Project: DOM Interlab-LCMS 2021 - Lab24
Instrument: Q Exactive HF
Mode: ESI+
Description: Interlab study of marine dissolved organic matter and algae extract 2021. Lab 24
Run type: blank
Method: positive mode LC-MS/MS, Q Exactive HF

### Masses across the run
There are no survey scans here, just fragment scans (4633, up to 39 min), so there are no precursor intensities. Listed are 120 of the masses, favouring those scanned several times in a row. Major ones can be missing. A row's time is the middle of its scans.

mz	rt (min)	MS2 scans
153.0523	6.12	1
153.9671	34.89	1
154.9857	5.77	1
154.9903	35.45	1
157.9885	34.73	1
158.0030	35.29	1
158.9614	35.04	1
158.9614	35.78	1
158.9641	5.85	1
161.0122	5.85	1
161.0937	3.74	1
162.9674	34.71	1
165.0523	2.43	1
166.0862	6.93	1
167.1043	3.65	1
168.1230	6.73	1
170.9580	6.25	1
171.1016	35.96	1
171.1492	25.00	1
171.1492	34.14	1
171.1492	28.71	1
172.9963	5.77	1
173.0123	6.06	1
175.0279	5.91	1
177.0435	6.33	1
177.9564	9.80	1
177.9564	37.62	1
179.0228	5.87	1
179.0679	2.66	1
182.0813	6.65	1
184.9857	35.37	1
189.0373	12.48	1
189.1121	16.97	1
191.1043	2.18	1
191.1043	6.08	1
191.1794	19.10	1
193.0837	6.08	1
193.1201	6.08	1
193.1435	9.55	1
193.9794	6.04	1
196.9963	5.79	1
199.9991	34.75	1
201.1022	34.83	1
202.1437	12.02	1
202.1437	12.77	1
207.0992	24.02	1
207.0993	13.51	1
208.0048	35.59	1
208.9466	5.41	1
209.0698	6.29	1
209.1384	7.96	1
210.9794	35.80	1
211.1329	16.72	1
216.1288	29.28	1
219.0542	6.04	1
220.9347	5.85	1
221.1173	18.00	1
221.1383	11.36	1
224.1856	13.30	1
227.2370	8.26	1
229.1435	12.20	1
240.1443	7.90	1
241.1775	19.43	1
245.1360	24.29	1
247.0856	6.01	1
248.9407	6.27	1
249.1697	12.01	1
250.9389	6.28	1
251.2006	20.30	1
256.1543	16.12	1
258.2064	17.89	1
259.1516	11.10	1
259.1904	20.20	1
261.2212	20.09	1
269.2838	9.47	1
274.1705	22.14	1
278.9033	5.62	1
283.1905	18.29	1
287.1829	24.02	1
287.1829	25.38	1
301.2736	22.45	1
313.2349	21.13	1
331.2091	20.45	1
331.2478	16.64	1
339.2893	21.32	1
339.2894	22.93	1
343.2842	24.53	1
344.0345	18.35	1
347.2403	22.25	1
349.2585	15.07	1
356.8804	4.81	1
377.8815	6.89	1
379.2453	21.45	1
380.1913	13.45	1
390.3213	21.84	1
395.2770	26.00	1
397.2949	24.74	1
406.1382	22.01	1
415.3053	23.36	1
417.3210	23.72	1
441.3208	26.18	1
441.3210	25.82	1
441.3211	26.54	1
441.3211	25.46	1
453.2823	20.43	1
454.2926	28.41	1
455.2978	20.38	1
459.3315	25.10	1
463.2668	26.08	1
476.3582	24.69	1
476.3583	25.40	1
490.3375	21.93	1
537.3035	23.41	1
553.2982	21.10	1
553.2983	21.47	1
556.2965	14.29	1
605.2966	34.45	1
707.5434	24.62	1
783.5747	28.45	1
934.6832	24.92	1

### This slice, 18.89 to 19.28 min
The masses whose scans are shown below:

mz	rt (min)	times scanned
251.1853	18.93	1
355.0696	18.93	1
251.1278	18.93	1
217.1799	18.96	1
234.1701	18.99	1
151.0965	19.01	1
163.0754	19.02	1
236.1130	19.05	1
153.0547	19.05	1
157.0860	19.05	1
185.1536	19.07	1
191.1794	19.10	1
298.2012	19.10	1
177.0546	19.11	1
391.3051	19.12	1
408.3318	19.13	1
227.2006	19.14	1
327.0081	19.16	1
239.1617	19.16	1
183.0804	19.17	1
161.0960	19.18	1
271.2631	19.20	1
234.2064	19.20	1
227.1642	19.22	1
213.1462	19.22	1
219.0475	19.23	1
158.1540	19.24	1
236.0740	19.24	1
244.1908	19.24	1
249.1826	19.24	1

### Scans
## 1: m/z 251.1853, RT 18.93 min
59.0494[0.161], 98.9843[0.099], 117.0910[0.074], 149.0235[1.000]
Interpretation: Best ion formula, uncertain: C12H27O5+. The call may need more than this one scan. Much of the strong signal is not assigned to this ion.

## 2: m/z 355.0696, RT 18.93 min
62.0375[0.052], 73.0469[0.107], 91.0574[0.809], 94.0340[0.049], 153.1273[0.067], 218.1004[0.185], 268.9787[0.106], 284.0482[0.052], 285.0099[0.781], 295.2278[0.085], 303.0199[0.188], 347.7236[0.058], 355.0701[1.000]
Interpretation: Likely siloxane background ion.

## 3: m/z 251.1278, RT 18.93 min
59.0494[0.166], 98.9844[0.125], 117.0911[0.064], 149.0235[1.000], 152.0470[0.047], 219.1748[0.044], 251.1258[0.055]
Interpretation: C14H19O4+; most likely C14H18O4 as [M+H]+. No structure assigned. Class: Benzene and substituted derivatives.
Peak assignments: 59.0494 = C3H7O+ | 117.0911 = C6H13O2+ | 149.0235 = C8H5O3+ | 251.1258 = C14H19O4+ (precursor)
Chance of each structure for C14H18O4 [M+H]+: 0.10 2-O-butyl 1-O-ethyl benzene-1,2-dicarboxylate, CCCCOC(=O)c1ccccc1C(=O)OCC | 0.90 something else

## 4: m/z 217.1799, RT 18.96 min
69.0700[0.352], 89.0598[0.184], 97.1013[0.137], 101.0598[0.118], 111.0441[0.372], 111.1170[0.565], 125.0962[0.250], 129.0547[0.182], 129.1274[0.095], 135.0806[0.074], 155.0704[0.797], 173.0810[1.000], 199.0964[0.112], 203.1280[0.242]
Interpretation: C12H25O3+; most likely C12H24O3 as [M+H]+. No structure assigned.

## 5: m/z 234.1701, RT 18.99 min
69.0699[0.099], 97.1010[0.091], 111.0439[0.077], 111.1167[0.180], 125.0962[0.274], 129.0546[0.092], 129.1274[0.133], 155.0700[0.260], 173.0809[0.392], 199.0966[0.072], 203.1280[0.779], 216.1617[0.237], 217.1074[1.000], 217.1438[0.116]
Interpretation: C11H24NO4+; most likely C11H20O4 as [M+NH4]+. No structure assigned.

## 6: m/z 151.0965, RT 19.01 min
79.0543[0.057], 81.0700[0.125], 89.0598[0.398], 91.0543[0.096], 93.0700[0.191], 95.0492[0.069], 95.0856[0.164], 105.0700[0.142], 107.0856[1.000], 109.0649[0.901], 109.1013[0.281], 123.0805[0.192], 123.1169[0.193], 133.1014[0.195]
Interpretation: C6H15O4+; most likely C6H14O4 as [M+H]+. No structure assigned. Much of the strong signal is not assigned to this ion.

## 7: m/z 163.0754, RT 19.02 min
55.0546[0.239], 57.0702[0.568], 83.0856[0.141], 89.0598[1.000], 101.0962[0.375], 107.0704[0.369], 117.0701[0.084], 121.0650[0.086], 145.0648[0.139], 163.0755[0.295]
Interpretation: Ion formula C10H11O2+; adduct and structure open.

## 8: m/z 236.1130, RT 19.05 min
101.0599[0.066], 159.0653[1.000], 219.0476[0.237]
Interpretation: Likely triacetin, CC(=O)OCC(COC(C)=O)OC(C)=O (C9H14O6, [M+NH4]+).
Peak assignments: 101.0599 = C5H9O2+ | 159.0653 = C7H11O4+ (loss of C2H7NO2)
Chance of each structure for C9H14O6 [M+NH4]+: 0.80 triacetin, CC(=O)OCC(COC(C)=O)OC(C)=O | 0.08 1,1-diacetyloxypropan-2-yl acetate, CC(=O)OC(C)C(OC(C)=O)OC(C)=O | 0.12 something else

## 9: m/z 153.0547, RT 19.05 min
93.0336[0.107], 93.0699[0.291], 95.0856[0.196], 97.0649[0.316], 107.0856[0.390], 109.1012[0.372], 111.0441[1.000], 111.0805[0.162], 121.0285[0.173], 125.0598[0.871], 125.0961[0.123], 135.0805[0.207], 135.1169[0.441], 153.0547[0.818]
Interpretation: C8H9O3+; most likely C8H8O3 as [M+H]+. No structure assigned.
Peak assignments: 93.0336 = C6H5O+ (loss of C2H4O2) | 97.0649 = C6H9O+ (loss of C2O2) | 111.0441 = C6H7O2+ (loss of C2H2O) | 121.0285 = C7H5O2+ (loss of CH4O) | 125.0598 = C7H9O2+ (loss of CO) | 153.0547 = C8H9O3+ (precursor)

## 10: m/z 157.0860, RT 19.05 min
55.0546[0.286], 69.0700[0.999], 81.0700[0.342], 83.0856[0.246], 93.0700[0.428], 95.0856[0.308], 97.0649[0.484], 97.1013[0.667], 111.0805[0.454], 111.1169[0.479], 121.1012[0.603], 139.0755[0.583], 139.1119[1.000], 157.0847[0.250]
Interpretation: C8H13O3+; most likely C8H12O3 as [M+H]+. No structure assigned.
Peak assignments: 55.0546 = C4H7+ | 69.0700 = C5H9+ (loss of C3H4O3) | 81.0700 = C6H9+ (loss of C2H4O3) | 83.0856 = C6H11+ (loss of C2H2O3) | 93.0700 = C7H9+ (loss of CH2O2 + H2O) | 95.0856 = C7H11+ (loss of CH2O3) | 97.0649 = C6H9O+ (loss of C2H4O2) | 111.0805 = C7H11O+ (loss of CH2O2) | 139.0755 = C8H11O2+ (loss of H2O) | 157.0847 = C8H13O3+ (precursor)

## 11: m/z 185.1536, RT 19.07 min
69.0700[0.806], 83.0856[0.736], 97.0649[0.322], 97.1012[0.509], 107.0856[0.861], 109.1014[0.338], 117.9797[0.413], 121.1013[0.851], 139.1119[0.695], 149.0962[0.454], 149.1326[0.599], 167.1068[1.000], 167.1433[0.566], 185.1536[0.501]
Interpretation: Ion formula C11H21O2+; adduct and structure open.
Peak assignments: 69.0700 = C5H9+ | 83.0856 = C6H11+ | 97.0649 = C6H9O+ (loss of C5H12O) | 97.1012 = C7H13+ (loss of C4H8O2) | 107.0856 = C8H11+ | 109.1014 = C8H13+ (loss of C3H8O2) | 121.1013 = C9H13+ | 139.1119 = C9H15O+ (loss of C2H6O) | 149.1326 = C11H17+ (loss of 2 H2O) | 167.1433 = C11H19O+ (loss of H2O) | 185.1536 = C11H21O2+ (precursor)

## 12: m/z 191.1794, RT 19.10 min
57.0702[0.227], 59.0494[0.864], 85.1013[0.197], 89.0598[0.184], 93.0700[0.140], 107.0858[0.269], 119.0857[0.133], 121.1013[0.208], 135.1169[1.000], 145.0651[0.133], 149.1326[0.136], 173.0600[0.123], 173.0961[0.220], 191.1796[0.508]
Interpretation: Ion formula C14H23+; adduct and structure open. May be an in-source fragment.
Peak assignments: 57.0702 = C4H9+ | 85.1013 = C6H13+ | 93.0700 = C7H9+ (loss of C7H14) | 107.0858 = C8H11+ (loss of C6H12) | 119.0857 = C9H11+ (loss of C5H12) | 121.1013 = C9H13+ (loss of C5H10) | 135.1169 = C10H15+ (loss of C4H8) | 149.1326 = C11H17+ (loss of C3H6) | 191.1796 = C14H23+ (precursor)

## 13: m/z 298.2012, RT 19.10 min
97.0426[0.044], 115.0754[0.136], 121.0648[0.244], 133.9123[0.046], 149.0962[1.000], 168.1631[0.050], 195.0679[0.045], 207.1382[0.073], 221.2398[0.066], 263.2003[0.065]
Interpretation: Ion formula C16H28NO4+; adduct and structure open.
Peak assignments: 115.0754 = C6H11O2+ | 121.0648 = C8H9O+ | 149.0962 = C10H13O+ | 207.1382 = C13H19O2+ (loss of C3H9NO2)

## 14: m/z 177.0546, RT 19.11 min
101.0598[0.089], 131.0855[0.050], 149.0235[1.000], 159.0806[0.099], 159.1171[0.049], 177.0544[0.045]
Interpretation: Tentatively Monoethyl phthalate, CCOC(=O)c1ccccc1C(=O)O or a related isomer (C10H10O4, [M+H-H2O]+).
Peak assignments: 149.0235 = C8H5O3+ (loss of C2H4) | 177.0544 = C10H9O3+ (precursor)
Chance of each structure for C10H10O4 [M+H-H2O]+: 0.27 Monoethyl phthalate, CCOC(=O)c1ccccc1C(=O)O | 0.73 something else

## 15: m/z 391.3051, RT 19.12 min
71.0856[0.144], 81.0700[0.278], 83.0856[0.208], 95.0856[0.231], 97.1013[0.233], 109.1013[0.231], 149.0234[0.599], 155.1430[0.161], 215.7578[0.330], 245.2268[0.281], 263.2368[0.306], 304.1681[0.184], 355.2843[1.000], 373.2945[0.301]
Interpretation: C21H43O6+; most likely C21H42O6 as [M+H]+. No structure assigned. Class: Fatty Acyls.
Peak assignments: 71.0856 = C5H11+ | 81.0700 = C6H9+ | 83.0856 = C6H11+ | 95.0856 = C7H11+ | 97.1013 = C7H13+ | 109.1013 = C8H13+ | 155.1430 = C10H19O+ | 245.2268 = C18H29+ | 263.2368 = C18H31O+ | 355.2843 = C21H39O4+ (loss of 2 H2O) | 373.2945 = C21H41O5+ (loss of H2O)

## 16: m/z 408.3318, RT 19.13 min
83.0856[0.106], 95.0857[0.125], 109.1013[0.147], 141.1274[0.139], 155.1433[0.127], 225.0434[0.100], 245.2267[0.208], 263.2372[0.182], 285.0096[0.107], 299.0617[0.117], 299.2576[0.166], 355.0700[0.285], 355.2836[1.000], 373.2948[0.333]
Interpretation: Comes out with scan 15, and together they fit one molecule, C21H42O6, as [M+H]+ there and [M+NH4]+ here. The ion is then C21H46NO6+.
Peak assignments: 83.0856 = C6H11+ | 95.0857 = C7H11+ | 109.1013 = C8H13+ | 141.1274 = C9H17O+ | 155.1433 = C10H19O+ | 245.2267 = C18H29+ | 263.2372 = C18H31O+ | 299.2576 = C18H35O3+ | 355.2836 = C21H39O4+ (loss of 2 H2O + NH3) | 373.2948 = C21H41O5+ (loss of H2O + NH3)

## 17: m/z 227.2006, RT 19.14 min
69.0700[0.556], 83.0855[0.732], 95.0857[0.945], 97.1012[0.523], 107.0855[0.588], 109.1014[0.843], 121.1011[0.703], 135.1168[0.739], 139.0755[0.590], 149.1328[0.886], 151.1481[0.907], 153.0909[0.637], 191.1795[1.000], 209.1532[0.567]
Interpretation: Tentatively delta-Tetradecalactone, CCCCCCCCCC1CCCC(=O)O1 or a related isomer (C14H26O2, [M+H]+).
Peak assignments: 69.0700 = C5H9+ | 83.0855 = C6H11+ | 95.0857 = C7H11+ | 97.1012 = C7H13+ | 107.0855 = C8H11+ | 109.1014 = C8H13+ | 121.1011 = C9H13+ | 149.1328 = C11H17+ | 151.1481 = C11H19+ (loss of C3H8O2) | 191.1795 = C14H23+ (loss of 2 H2O)
Chance of each structure for C14H26O2 [M+H]+: 0.30 delta-Tetradecalactone, CCCCCCCCCC1CCCC(=O)O1 | 0.05 [(E)-undec-2-enyl] propanoate, CCCCCCCCC=CCOC(=O)CC | 0.65 something else

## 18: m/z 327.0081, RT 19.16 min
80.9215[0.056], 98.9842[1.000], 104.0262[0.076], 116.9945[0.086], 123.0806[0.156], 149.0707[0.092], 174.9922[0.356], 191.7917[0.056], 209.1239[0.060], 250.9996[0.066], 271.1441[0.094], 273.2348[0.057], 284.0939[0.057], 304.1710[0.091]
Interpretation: C9H19Cl3O4P+; most likely C9H18Cl3O4P as [M+H]+. No structure assigned. Class: Organic phosphoric acids and derivatives.
Peak assignments: 123.0806 = C8H11O+
Chance of each structure for C9H18Cl3O4P [M+H]+: 0.38 Tris(1-chloro-2-propyl)phosphate, CC(CCl)OP(=O)(OC(C)CCl)OC(C)CCl | 0.18 Tris(2-chloropropyl) phosphate, CC(Cl)COP(=O)(OCC(C)Cl)OCC(C)Cl | 0.44 something else

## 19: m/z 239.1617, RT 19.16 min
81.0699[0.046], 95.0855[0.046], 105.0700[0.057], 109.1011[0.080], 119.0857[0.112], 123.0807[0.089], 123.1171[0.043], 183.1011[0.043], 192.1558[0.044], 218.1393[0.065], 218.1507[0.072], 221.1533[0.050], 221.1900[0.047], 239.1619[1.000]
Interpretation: C12H24NaO3+; most likely C12H24O3 as [M+Na]+. No structure assigned. Another ion of the same compound would help confirm this.
Peak assignments: 81.0699 = C6H9+ | 95.0855 = C7H11+ | 105.0700 = C8H9+ | 109.1011 = C8H13+ | 119.0857 = C9H11+ | 123.0807 = C8H11O+ | 123.1171 = C9H15+ | 239.1619 = C12H24NaO3+ (precursor)

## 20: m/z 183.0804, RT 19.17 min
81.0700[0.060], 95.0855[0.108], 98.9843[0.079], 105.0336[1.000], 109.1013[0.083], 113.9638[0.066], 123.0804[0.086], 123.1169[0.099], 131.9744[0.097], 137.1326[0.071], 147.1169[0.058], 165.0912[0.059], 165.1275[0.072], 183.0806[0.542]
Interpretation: Tentatively Benzophenone, O=C(c1ccccc1)c1ccccc1 (C13H10O, [M+H]+).
Peak assignments: 105.0336 = C7H5O+ (loss of C6H6) | 183.0806 = C13H11O+ (precursor)
Chance of each structure for C13H10O [M+H]+: 0.68 Benzophenone, O=C(c1ccccc1)c1ccccc1 | 0.32 something else

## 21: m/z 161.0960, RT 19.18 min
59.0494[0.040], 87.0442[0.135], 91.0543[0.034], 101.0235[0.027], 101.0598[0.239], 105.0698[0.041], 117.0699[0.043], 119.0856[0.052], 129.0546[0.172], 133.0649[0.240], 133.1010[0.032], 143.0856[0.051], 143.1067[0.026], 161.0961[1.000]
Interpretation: Ion formula C11H13O+; adduct and structure open.

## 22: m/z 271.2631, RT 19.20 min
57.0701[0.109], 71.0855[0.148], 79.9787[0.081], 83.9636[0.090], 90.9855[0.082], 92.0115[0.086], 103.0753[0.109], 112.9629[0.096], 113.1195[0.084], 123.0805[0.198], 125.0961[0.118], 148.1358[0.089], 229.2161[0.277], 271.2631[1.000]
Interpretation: C17H35O2+; most likely C17H34O2 as [M+H]+. No structure assigned.

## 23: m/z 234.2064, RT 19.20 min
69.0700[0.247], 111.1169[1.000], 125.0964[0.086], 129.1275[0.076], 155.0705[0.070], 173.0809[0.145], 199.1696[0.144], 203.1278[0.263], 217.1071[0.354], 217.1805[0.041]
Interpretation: C12H28NO3+; most likely C12H24O3 as [M+NH4]+. No structure assigned.
Peak assignments: 69.0700 = C5H9+ | 111.1169 = C8H15+ | 125.0964 = C8H13O+ | 129.1275 = C8H17O+ | 199.1696 = C12H23O2+ (loss of H2O + NH3) | 217.1805 = C12H25O3+ (loss of NH3)

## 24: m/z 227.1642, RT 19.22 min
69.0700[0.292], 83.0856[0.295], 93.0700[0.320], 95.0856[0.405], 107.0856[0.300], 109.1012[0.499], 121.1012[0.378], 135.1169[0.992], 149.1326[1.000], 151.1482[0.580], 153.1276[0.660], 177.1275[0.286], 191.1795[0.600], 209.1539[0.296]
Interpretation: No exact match. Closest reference: Methyl jasmonate, CCC=CCC1C(=O)CCC1CC(=O)OC ([M+H]+ 225.1485), shifted by +2.0157 (+H2). That gives C13H22O3 ([M+H]+). Treat the relationship as a lead only.
Peak assignments: 69.0700 = C5H9+ | 83.0856 = C6H11+ | 93.0700 = C7H9+ | 95.0856 = C7H11+ | 107.0856 = C8H11+ | 109.1012 = C8H13+ | 121.1012 = C9H13+ | 135.1169 = C10H15+ (loss of C3H8O3) | 149.1326 = C11H17+ (loss of C2H6O3) | 153.1276 = C10H17O+ (loss of C3H6O2) | 177.1275 = C12H17O+ | 209.1539 = C13H21O2+ (loss of H2O)

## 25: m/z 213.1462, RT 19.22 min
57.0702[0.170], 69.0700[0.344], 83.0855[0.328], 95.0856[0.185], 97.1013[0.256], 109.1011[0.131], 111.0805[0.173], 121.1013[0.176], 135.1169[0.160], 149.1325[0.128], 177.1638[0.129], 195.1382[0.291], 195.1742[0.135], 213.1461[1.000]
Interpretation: C10H22NaO3+; most likely C10H22O3 as [M+Na]+. No structure assigned. Another ion of the same compound would help confirm this.
Peak assignments: 57.0702 = C4H9+ | 69.0700 = C5H9+ | 83.0855 = C6H11+ | 95.0856 = C7H11+ | 97.1013 = C7H13+ | 109.1011 = C8H13+ | 111.0805 = C7H11O+ | 121.1013 = C9H13+ | 135.1169 = C10H15+ | 213.1461 = C10H22NaO3+ (precursor)

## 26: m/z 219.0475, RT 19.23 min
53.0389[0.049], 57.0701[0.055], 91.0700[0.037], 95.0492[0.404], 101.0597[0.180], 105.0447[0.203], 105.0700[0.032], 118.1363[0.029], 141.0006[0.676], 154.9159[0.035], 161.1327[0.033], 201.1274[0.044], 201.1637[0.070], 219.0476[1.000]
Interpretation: Likely Diphenylsulfone, O=S(=O)(c1ccccc1)c1ccccc1 (C12H10O2S, [M+H]+). Class: Benzene and substituted derivatives.
Peak assignments: 53.0389 = C4H5+ | 95.0492 = C6H7O+ | 105.0700 = C8H9+ | 141.0006 = C6H5O2S+ from *S(=O)(=O)c1ccccc1 | 219.0476 = C12H11O2S+ (precursor)
Chance of each structure for C12H10O2S [M+H]+: 0.86 Diphenylsulfone, O=S(=O)(c1ccccc1)c1ccccc1 | 0.14 something else

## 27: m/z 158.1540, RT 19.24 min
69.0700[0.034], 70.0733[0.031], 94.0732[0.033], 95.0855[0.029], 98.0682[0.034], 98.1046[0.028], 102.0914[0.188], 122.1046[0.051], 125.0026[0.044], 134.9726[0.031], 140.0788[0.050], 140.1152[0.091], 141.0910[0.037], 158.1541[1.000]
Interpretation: C9H20NO+; most likely C9H19NO as [M+H]+. No structure assigned.

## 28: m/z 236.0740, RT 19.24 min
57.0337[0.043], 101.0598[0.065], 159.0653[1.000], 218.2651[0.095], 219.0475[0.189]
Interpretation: Ion formula C12H14NO2S+; adduct and structure open. Another ion of the same compound would help confirm this. Much of the strong signal is not assigned to this ion.

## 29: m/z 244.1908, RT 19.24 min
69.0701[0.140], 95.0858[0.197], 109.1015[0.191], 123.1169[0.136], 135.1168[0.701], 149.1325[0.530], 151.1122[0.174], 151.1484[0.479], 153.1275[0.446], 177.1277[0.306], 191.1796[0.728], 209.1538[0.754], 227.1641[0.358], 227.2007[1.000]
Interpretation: C13H26NO3+; most likely C13H22O3 as [M+NH4]+. No structure assigned.
Peak assignments: 69.0701 = C5H9+ | 95.0858 = C7H11+ | 109.1015 = C8H13+ | 123.1169 = C9H15+ | 135.1168 = C10H15+ | 149.1325 = C11H17+ | 151.1122 = C10H15O+ | 151.1484 = C11H19+ (loss of C2H7NO3) | 153.1275 = C10H17O+ (loss of C3H9NO2) | 177.1277 = C12H17O+ | 209.1538 = C13H21O2+ (loss of H2O + NH3) | 227.1641 = C13H23O3+ (loss of NH3)

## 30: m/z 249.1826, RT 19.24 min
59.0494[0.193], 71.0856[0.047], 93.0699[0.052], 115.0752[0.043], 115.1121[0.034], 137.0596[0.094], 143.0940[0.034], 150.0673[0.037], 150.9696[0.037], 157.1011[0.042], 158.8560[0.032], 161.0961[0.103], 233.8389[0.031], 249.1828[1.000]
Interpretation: Ion formula C14H26NaO2+; adduct and structure open. Another ion of the same compound would help confirm this.

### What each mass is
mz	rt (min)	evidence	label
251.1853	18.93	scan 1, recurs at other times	tentatively C12H27O5+ (the spectrum may be mixed) (perhaps background, or a peak's tail)
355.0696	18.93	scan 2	probably a siloxane background ion
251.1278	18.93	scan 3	probably C14H18O4 [M+H]+
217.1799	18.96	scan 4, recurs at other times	probably C12H24O3 [M+H]+ (perhaps background, or a peak's tail)
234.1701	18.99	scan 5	probably C11H20O4 [M+NH4]+
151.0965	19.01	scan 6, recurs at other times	probably C6H14O4 [M+H]+ (the spectrum may be mixed) (perhaps background, or a peak's tail)
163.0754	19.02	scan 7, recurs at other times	probably C10H11O2+ (perhaps background, or a peak's tail)
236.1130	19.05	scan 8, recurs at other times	likely triacetin, C9H14O6 [M+NH4]+ (perhaps background, or a peak's tail)
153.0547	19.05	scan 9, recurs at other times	probably C8H8O3 [M+H]+ (perhaps background, or a peak's tail)
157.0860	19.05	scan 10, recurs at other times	probably C8H12O3 [M+H]+ (perhaps background, or a peak's tail)
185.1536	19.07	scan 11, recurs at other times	C11H21O2+ (perhaps background, or a peak's tail)
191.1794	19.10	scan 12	C14H23+
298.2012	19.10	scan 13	C16H28NO4+
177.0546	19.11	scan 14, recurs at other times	tentatively Monoethyl phthalate or an isomer, C10H10O4 [M+H-H2O]+, usually a lab contaminant (perhaps background, or a peak's tail)
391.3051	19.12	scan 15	probably C21H42O6 [M+H]+
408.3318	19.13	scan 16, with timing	probably [M+NH4]+ of the molecule that gives 391.3051 (C21H42O6)
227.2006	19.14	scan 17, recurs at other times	tentatively delta-Tetradecalactone or an isomer, C14H26O2 [M+H]+ (perhaps background, or a peak's tail)
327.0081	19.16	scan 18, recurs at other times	probably C9H18Cl3O4P [M+H]+ (perhaps background, or a peak's tail)
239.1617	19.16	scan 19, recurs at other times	probably C12H24O3 [M+Na]+ (perhaps background, or a peak's tail)
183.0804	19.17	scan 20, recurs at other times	tentatively Benzophenone, C13H10O [M+H]+, usually a lab contaminant (perhaps background, or a peak's tail)
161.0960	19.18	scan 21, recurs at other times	probably C11H13O+ (perhaps background, or a peak's tail)
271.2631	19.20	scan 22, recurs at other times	probably C17H34O2 [M+H]+ (perhaps background, or a peak's tail)
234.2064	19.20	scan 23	probably C12H24O3 [M+NH4]+
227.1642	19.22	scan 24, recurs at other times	probably C13H22O3 [M+H]+ (perhaps background, or a peak's tail)
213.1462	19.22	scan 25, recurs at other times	probably C10H22O3 [M+Na]+ (perhaps background, or a peak's tail)
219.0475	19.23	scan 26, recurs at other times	likely Diphenylsulfone, C12H10O2S [M+H]+, usually a lab contaminant (perhaps background, or a peak's tail)
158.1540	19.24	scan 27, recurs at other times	probably C9H19NO [M+H]+ (perhaps background, or a peak's tail)
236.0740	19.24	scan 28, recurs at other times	probably C12H14NO2S+ (the spectrum may be mixed) (perhaps background, or a peak's tail)
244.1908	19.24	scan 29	probably C13H22O3 [M+NH4]+
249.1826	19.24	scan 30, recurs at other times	probably C14H26NaO2+ (perhaps background, or a peak's tail)

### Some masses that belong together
- At 19.12 min, 2 masses probably come from one molecule, C21H42O6: 391.3051 [M+H]+ and 408.3318 [M+NH4]+.